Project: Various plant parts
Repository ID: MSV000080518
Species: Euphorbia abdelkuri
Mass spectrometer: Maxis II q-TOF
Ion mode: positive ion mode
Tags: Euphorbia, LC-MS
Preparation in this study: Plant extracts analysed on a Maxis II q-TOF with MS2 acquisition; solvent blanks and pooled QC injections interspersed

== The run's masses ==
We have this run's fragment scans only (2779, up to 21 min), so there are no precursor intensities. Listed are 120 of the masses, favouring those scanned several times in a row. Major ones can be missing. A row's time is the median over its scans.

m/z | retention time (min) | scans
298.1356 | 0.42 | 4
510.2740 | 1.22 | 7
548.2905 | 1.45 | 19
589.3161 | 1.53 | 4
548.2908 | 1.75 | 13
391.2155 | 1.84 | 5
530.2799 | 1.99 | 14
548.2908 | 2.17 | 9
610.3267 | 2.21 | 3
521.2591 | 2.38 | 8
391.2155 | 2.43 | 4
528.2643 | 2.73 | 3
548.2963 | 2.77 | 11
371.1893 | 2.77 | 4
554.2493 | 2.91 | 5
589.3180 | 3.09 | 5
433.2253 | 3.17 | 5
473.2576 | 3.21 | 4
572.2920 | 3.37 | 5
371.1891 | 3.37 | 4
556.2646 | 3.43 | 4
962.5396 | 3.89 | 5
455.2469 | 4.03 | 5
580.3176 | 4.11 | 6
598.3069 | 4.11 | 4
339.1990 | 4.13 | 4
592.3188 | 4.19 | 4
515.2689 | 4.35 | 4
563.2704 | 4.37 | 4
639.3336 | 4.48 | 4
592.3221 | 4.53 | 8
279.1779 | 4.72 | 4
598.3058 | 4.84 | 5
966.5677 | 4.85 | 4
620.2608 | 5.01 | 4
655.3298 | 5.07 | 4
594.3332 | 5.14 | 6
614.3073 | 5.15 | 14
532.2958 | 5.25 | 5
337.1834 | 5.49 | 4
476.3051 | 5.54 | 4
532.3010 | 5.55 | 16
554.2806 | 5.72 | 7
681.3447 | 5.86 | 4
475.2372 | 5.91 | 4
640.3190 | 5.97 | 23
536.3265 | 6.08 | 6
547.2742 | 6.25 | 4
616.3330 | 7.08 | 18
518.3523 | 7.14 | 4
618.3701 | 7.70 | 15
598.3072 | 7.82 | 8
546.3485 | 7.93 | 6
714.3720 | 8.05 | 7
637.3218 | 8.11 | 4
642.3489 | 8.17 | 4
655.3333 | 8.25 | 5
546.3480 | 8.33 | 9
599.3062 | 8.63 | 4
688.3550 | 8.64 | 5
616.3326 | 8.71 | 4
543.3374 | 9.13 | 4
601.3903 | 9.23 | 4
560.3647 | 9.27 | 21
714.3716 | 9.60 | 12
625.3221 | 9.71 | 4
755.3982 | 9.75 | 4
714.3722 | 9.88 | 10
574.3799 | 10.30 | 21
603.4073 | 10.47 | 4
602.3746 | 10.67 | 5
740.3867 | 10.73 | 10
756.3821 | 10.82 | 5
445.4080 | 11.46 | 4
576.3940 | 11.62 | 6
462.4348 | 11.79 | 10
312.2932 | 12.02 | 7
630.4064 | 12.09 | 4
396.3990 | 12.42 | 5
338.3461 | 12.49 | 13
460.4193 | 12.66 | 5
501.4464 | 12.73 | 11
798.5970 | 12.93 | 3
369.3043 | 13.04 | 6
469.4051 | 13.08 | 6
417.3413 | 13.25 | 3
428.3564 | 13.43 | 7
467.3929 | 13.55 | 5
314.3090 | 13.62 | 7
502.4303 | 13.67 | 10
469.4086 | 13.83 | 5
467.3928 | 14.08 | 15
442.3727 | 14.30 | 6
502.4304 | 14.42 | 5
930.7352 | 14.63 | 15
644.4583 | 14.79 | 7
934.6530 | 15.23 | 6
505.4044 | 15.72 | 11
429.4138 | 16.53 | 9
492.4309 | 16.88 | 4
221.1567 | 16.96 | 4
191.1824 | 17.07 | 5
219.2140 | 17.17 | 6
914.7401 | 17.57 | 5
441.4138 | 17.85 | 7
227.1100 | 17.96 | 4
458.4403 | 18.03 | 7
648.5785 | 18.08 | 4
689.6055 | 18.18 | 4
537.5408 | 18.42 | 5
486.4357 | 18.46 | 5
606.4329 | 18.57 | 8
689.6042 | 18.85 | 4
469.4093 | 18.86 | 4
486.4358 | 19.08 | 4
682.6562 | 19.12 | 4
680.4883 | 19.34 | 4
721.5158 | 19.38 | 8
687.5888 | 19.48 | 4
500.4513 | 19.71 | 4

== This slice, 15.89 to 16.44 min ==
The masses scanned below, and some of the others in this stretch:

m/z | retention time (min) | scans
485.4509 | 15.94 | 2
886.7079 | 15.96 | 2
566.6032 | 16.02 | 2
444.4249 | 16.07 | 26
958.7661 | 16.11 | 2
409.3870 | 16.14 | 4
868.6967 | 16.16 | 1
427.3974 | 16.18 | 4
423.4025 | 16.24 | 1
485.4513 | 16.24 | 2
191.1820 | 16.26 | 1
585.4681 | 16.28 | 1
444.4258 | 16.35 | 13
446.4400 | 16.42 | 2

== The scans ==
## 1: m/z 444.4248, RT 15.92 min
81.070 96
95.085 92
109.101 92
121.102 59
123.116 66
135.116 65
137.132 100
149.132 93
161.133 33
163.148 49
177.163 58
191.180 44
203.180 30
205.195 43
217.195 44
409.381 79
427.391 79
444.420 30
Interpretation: Ion formula C30H54NO+; adduct and structure open. (p = 1.00).
Annotated peaks:
- 81.070: C6H9+
- 95.085: C7H11+
- 109.101: C8H13+
- 121.102: C9H13+
- 123.116: C9H15+
- 135.116: C10H15+
- 137.132: C10H17+
- 149.132: C11H17+
- 161.133: C12H17+
- 163.148: C12H19+
- 177.163: C13H21+
- 191.180: C14H23+
- 203.180: C15H23+
- 205.195: C15H25+
- 217.195: C16H25+
- 409.381: C30H49+
- 427.391: C30H51O+
- 444.420: C30H54NO+ (precursor)

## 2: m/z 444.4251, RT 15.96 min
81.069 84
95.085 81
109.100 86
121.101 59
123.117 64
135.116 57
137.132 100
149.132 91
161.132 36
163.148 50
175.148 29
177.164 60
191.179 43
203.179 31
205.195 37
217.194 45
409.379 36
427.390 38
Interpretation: Ion formula C30H54NO+; adduct and structure open. (p = 1.00). Class: Prenol lipids.
Annotated peaks:
- 81.069: C6H9+
- 95.085: C7H11+
- 109.100: C8H13+
- 121.101: C9H13+
- 123.117: C9H15+
- 135.116: C10H15+
- 137.132: C10H17+
- 149.132: C11H17+
- 161.132: C12H17+
- 163.148: C12H19+
- 175.148: C13H19+
- 177.164: C13H21+
- 191.179: C14H23+
- 203.179: C15H23+
- 205.195: C15H25+
- 217.194: C16H25+
- 409.379: C30H49+
- 427.390: C30H51O+
Possible structures (probability):
- 2,3-Oxidosqualene, CC(C)=CCCC(C)=CCCC(C)=CCCC=C(C)CCC=C(C)CCC1OC1(C)C as [M+NH4]+ (26%)
- CC(C)=CCCC(C)(O)C1CCC2(C)C1CCC1C3(C)CCC(N)C(C)(C)C3CCC12C as [M+H]+ (4%)
- not listed (70%)

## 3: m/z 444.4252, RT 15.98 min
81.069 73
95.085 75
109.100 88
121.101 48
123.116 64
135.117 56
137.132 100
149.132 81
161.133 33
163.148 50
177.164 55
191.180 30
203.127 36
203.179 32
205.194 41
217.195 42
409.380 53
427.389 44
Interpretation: Ion formula C30H54NO+; adduct and structure open. (p = 1.00). Class: Prenol lipids.
Annotated peaks:
- 81.069: C6H9+
- 95.085: C7H11+
- 109.100: C8H13+
- 121.101: C9H13+
- 123.116: C9H15+
- 135.117: C10H15+
- 137.132: C10H17+
- 149.132: C11H17+
- 161.133: C12H17+
- 163.148: C12H19+
- 177.164: C13H21+
- 191.180: C14H23+
- 203.179: C15H23+
- 205.194: C15H25+
- 217.195: C16H25+
- 409.380: C30H49+
- 427.389: C30H51O+
Possible structures (probability):
- 2,3-Oxidosqualene, CC(C)=CCCC(C)=CCCC(C)=CCCC=C(C)CCC=C(C)CCC1OC1(C)C as [M+NH4]+ (26%)
- CC(C)=CCCC(C)(O)C1CCC2(C)C1CCC1C3(C)CCC(N)C(C)(C)C3CCC12C as [M+H]+ (4%)
- not listed (70%)

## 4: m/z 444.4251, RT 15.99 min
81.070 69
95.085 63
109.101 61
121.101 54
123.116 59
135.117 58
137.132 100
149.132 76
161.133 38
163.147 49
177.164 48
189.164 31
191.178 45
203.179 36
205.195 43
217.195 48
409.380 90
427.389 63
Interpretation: Ion formula C30H54NO+; adduct and structure open. (p = 1.00).
Annotated peaks:
- 81.070: C6H9+
- 95.085: C7H11+
- 109.101: C8H13+
- 121.101: C9H13+
- 123.116: C9H15+
- 135.117: C10H15+
- 137.132: C10H17+
- 149.132: C11H17+
- 161.133: C12H17+
- 163.147: C12H19+
- 177.164: C13H21+
- 189.164: C14H21+
- 191.178: C14H23+
- 203.179: C15H23+
- 205.195: C15H25+
- 217.195: C16H25+
- 409.380: C30H49+
- 427.389: C30H51O+

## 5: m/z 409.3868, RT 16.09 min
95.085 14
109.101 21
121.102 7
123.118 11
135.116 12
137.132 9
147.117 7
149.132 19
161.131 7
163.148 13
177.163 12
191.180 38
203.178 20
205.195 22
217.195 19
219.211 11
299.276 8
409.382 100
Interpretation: Ion formula probably C30H49+. This scan alone may not settle the call. (p = 0.62).
Annotated peaks:
- 95.085: C7H11+
- 109.101: C8H13+
- 121.102: C9H13+
- 123.118: C9H15+
- 135.116: C10H15+
- 137.132: C10H17+
- 147.117: C11H15+
- 149.132: C11H17+
- 161.131: C12H17+
- 163.148: C12H19+
- 177.163: C13H21+
- 191.180: C14H23+
- 203.178: C15H23+
- 205.195: C15H25+
- 217.195: C16H25+
- 219.211: C16H27+
- 299.276: C22H35+
- 409.382: C30H49+ (precursor)

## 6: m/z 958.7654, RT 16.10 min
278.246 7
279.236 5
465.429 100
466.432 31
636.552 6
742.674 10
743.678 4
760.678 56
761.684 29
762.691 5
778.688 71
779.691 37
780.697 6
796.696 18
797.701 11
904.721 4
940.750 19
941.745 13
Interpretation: Neutral losses: NH3 to 941.745, H2O to 940.750.

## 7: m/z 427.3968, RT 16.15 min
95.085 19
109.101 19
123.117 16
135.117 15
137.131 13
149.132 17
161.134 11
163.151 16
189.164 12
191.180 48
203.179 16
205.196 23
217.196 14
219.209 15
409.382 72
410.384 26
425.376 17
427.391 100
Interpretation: Ion C30H51O+, likely [M+H]+ of C30H50O; structure open. (p = 0.95). Class: Prenol lipids.
Annotated peaks:
- 95.085: C7H11+
- 109.101: C8H13+
- 123.117: C9H15+
- 135.117: C10H15+
- 137.131: C10H17+
- 149.132: C11H17+
- 161.134: C12H17+
- 189.164: C14H21+
- 191.180: C14H23+
- 203.179: C15H23+
- 205.196: C15H25+
- 217.196: C16H25+
- 219.209: C16H27+
- 409.382: C30H49+
- 427.391: C30H51O+ (precursor)

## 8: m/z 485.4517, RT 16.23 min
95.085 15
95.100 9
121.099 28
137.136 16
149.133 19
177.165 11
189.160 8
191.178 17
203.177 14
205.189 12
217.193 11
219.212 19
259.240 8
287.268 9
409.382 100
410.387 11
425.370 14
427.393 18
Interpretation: Ion formula probably C32H57N2O+. This ion alone may not settle the call. (p = 0.73).
Annotated peaks:
- 95.085: C7H11+
- 121.099: C9H13+
- 149.133: C11H17+
- 177.165: C13H21+
- 191.178: C14H23+
- 203.177: C15H23+
- 217.193: C16H25+
- 219.212: C16H27+
- 259.240: C19H31+
- 409.382: C30H49+
- 427.393: C30H51O+

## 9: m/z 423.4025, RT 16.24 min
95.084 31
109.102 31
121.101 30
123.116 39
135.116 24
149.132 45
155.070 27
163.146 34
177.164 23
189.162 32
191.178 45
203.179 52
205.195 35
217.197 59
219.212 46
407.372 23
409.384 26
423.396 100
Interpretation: Ion formula probably C31H51+. This scan alone may not settle the call. (p = 0.71).
Annotated peaks:
- 95.084: C7H11+
- 109.102: C8H13+
- 121.101: C9H13+
- 123.116: C9H15+
- 135.116: C10H15+
- 149.132: C11H17+
- 163.146: C12H19+
- 177.164: C13H21+
- 189.162: C14H21+
- 191.178: C14H23+
- 203.179: C15H23+
- 205.195: C15H25+
- 217.197: C16H25+
- 219.212: C16H27+
- 409.384: C30H49+
- 423.396: C31H51+ (precursor)

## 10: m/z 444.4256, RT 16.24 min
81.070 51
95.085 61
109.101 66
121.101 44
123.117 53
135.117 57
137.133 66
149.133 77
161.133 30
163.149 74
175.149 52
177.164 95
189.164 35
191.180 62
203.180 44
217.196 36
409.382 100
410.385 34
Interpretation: By mass alone: 163.149 C12H19+, 149.133 C11H17+. Formula candidates: C27H58NOS+ 0.08.

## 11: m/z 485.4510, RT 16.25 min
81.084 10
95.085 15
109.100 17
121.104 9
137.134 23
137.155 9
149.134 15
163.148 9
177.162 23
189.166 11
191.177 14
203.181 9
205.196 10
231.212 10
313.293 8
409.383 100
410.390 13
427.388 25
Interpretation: Ion formula probably C32H57N2O+. This ion alone may not settle the call. (p = 0.78).
Annotated peaks:
- 95.085: C7H11+
- 109.100: C8H13+
- 163.148: C12H19+
- 177.162: C13H21+
- 191.177: C14H23+
- 203.181: C15H23+
- 205.196: C15H25+
- 231.212: C17H27+
- 409.383: C30H49+
- 427.388: C30H51O+

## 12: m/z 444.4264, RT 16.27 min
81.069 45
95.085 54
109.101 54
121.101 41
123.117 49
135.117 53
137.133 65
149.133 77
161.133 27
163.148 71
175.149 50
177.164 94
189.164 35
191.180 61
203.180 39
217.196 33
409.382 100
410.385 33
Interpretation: By mass alone: 149.133 C11H17+, 137.133 C10H17+.

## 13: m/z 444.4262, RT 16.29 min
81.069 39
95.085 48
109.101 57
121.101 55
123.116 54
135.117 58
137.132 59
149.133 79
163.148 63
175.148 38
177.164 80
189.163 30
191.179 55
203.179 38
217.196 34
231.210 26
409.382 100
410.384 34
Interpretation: Ion C30H54NO+, likely [M+NH4]+ of C30H50O; structure open. (p = 0.87). Class: Prenol lipids.
Annotated peaks:
- 81.069: C6H9+
- 95.085: C7H11+
- 109.101: C8H13+
- 121.101: C9H13+
- 123.116: C9H15+
- 135.117: C10H15+
- 137.132: C10H17+
- 149.133: C11H17+
- 163.148: C12H19+
- 175.148: C13H19+
- 177.164: C13H21+
- 189.163: C14H21+
- 191.179: C14H23+
- 203.179: C15H23+
- 217.196: C16H25+
- 231.210: C17H27+
- 409.382: C30H49+

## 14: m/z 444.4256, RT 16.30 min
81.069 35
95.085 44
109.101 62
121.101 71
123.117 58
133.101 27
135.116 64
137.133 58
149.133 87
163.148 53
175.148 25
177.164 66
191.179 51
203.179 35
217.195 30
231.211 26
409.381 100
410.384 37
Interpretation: Ion C30H54NO+, likely [M+NH4]+ of C30H50O; structure open. (p = 0.86). Class: Prenol lipids.
Annotated peaks:
- 81.069: C6H9+
- 95.085: C7H11+
- 109.101: C8H13+
- 121.101: C9H13+
- 123.117: C9H15+
- 133.101: C10H13+
- 135.116: C10H15+
- 137.133: C10H17+
- 149.133: C11H17+
- 163.148: C12H19+
- 175.148: C13H19+
- 177.164: C13H21+
- 191.179: C14H23+
- 203.179: C15H23+
- 217.195: C16H25+
- 231.211: C17H27+
- 409.381: C30H49+

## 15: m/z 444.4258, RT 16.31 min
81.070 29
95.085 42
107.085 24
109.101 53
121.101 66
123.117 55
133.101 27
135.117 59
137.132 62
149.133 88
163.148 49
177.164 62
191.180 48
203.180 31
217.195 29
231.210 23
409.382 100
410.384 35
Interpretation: Ion C30H54NO+, likely [M+NH4]+ of C30H50O; structure open. (p = 0.86). Class: Prenol lipids.
Annotated peaks:
- 81.070: C6H9+
- 95.085: C7H11+
- 107.085: C8H11+
- 109.101: C8H13+
- 121.101: C9H13+
- 123.117: C9H15+
- 133.101: C10H13+
- 135.117: C10H15+
- 137.132: C10H17+
- 149.133: C11H17+
- 163.148: C12H19+
- 177.164: C13H21+
- 191.180: C14H23+
- 203.180: C15H23+
- 217.195: C16H25+
- 231.210: C17H27+
- 409.382: C30H49+

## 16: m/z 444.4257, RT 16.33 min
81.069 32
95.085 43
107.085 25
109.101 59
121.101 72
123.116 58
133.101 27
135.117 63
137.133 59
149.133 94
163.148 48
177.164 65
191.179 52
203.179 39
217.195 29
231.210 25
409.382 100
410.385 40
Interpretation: Ion C30H54NO+, likely [M+NH4]+ of C30H50O; structure open. (p = 0.86). Class: Prenol lipids.
Annotated peaks:
- 81.069: C6H9+
- 95.085: C7H11+
- 107.085: C8H11+
- 109.101: C8H13+
- 121.101: C9H13+
- 123.116: C9H15+
- 133.101: C10H13+
- 135.117: C10H15+
- 137.133: C10H17+
- 149.133: C11H17+
- 163.148: C12H19+
- 177.164: C13H21+
- 191.179: C14H23+
- 203.179: C15H23+
- 217.195: C16H25+
- 231.210: C17H27+
- 409.382: C30H49+

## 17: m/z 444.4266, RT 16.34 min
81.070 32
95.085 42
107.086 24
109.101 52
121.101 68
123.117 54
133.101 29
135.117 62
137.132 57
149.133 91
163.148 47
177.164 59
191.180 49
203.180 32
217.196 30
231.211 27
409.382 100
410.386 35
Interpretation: By mass alone: 163.148 C12H19+, 149.133 C11H17+.

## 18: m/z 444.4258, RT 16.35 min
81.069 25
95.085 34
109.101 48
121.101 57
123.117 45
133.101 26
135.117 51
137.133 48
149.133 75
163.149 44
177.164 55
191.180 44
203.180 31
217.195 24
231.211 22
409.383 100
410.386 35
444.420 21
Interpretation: Ion C30H54NO+, likely [M+NH4]+ of C30H50O; structure open. (p = 0.87). Class: Prenol lipids.
Annotated peaks:
- 81.069: C6H9+
- 95.085: C7H11+
- 109.101: C8H13+
- 121.101: C9H13+
- 123.117: C9H15+
- 133.101: C10H13+
- 135.117: C10H15+
- 137.133: C10H17+
- 149.133: C11H17+
- 163.149: C12H19+
- 177.164: C13H21+
- 191.180: C14H23+
- 203.180: C15H23+
- 217.195: C16H25+
- 231.211: C17H27+
- 409.383: C30H49+
- 444.420: C30H54NO+ (precursor)

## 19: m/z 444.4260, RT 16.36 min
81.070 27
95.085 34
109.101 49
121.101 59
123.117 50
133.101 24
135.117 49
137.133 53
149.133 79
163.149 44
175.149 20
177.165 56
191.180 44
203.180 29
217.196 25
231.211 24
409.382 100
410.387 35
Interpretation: Ion C30H54NO+, likely [M+NH4]+ of C30H50O; structure open. (p = 0.86). Class: Prenol lipids.
Annotated peaks:
- 81.070: C6H9+
- 95.085: C7H11+
- 109.101: C8H13+
- 121.101: C9H13+
- 123.117: C9H15+
- 133.101: C10H13+
- 135.117: C10H15+
- 137.133: C10H17+
- 149.133: C11H17+
- 163.149: C12H19+
- 175.149: C13H19+
- 177.165: C13H21+
- 191.180: C14H23+
- 203.180: C15H23+
- 217.196: C16H25+
- 231.211: C17H27+
- 409.382: C30H49+

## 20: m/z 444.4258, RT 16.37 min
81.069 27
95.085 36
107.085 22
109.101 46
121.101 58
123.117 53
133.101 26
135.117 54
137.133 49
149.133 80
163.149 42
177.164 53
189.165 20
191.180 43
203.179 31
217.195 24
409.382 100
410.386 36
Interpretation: Ion C30H54NO+, likely [M+NH4]+ of C30H50O; structure open. (p = 0.87). Class: Prenol lipids.
Annotated peaks:
- 81.069: C6H9+
- 95.085: C7H11+
- 107.085: C8H11+
- 109.101: C8H13+
- 121.101: C9H13+
- 123.117: C9H15+
- 133.101: C10H13+
- 135.117: C10H15+
- 137.133: C10H17+
- 149.133: C11H17+
- 163.149: C12H19+
- 177.164: C13H21+
- 189.165: C14H21+
- 191.180: C14H23+
- 203.179: C15H23+
- 217.195: C16H25+
- 409.382: C30H49+

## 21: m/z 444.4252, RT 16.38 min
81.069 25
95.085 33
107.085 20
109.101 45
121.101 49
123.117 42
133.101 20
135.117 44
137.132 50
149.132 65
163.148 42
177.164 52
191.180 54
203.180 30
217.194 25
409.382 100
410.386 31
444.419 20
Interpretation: Ion formula C30H54NO+; adduct and structure open. (p = 0.99). Class: Prenol lipids.
Annotated peaks:
- 81.069: C6H9+
- 95.085: C7H11+
- 107.085: C8H11+
- 109.101: C8H13+
- 121.101: C9H13+
- 123.117: C9H15+
- 133.101: C10H13+
- 135.117: C10H15+
- 137.132: C10H17+
- 149.132: C11H17+
- 163.148: C12H19+
- 177.164: C13H21+
- 191.180: C14H23+
- 203.180: C15H23+
- 217.194: C16H25+
- 409.382: C30H49+
- 444.419: C30H54NO+ (precursor)

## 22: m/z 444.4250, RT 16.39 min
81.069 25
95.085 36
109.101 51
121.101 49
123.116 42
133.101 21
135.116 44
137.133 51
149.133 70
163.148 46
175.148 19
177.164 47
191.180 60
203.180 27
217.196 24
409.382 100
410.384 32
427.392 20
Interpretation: Ion C30H54NO+, likely [M+NH4]+ of C30H50O; structure open. (p = 0.86). Class: Prenol lipids.
Annotated peaks:
- 81.069: C6H9+
- 95.085: C7H11+
- 109.101: C8H13+
- 121.101: C9H13+
- 123.116: C9H15+
- 133.101: C10H13+
- 135.116: C10H15+
- 137.133: C10H17+
- 149.133: C11H17+
- 163.148: C12H19+
- 175.148: C13H19+
- 177.164: C13H21+
- 191.180: C14H23+
- 203.180: C15H23+
- 217.196: C16H25+
- 409.382: C30H49+
- 427.392: C30H51O+

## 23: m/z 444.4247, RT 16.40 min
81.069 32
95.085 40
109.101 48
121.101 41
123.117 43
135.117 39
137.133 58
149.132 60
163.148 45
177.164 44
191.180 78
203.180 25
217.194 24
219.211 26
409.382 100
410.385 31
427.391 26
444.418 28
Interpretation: Ion formula C30H54NO+; adduct and structure open. (p = 0.99). Class: Prenol lipids.
Annotated peaks:
- 81.069: C6H9+
- 95.085: C7H11+
- 109.101: C8H13+
- 121.101: C9H13+
- 123.117: C9H15+
- 135.117: C10H15+
- 137.133: C10H17+
- 149.132: C11H17+
- 163.148: C12H19+
- 177.164: C13H21+
- 191.180: C14H23+
- 203.180: C15H23+
- 217.194: C16H25+
- 219.211: C16H27+
- 409.382: C30H49+
- 427.391: C30H51O+
- 444.418: C30H54NO+ (precursor)

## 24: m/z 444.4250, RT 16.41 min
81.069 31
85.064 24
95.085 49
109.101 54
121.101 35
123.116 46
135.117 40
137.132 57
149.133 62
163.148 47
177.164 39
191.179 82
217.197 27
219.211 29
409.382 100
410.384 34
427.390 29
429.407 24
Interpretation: Ion formula C30H54NO+; adduct and structure open. (p = 0.99). Class: Prenol lipids.
Annotated peaks:
- 81.069: C6H9+
- 85.064: C5H9O+
- 95.085: C7H11+
- 109.101: C8H13+
- 121.101: C9H13+
- 123.116: C9H15+
- 135.117: C10H15+
- 137.132: C10H17+
- 149.133: C11H17+
- 163.148: C12H19+
- 177.164: C13H21+
- 191.179: C14H23+
- 217.197: C16H25+
- 219.211: C16H27+
- 409.382: C30H49+
- 427.390: C30H51O+

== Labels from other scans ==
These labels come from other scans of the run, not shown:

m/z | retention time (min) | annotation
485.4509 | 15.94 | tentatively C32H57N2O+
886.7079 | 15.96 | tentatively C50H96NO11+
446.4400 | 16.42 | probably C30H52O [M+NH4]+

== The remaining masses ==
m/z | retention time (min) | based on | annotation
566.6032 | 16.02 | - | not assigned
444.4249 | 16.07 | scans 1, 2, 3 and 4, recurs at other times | C30H54NO+ (perhaps background, or a peak's tail)
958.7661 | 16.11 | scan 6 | not assigned
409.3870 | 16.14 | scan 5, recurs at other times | tentatively C30H49+ (perhaps background, or a peak's tail)
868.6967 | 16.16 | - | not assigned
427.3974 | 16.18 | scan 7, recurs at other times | probably C30H50O [M+H]+ (perhaps background, or a peak's tail)
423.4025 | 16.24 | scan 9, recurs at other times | tentatively C31H51+ (perhaps background, or a peak's tail)
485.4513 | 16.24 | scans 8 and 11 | tentatively C32H57N2O+
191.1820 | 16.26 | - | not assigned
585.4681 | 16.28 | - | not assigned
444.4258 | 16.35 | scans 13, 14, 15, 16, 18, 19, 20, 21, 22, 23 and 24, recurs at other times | probably C30H50O [M+NH4]+ (perhaps background, or a peak's tail)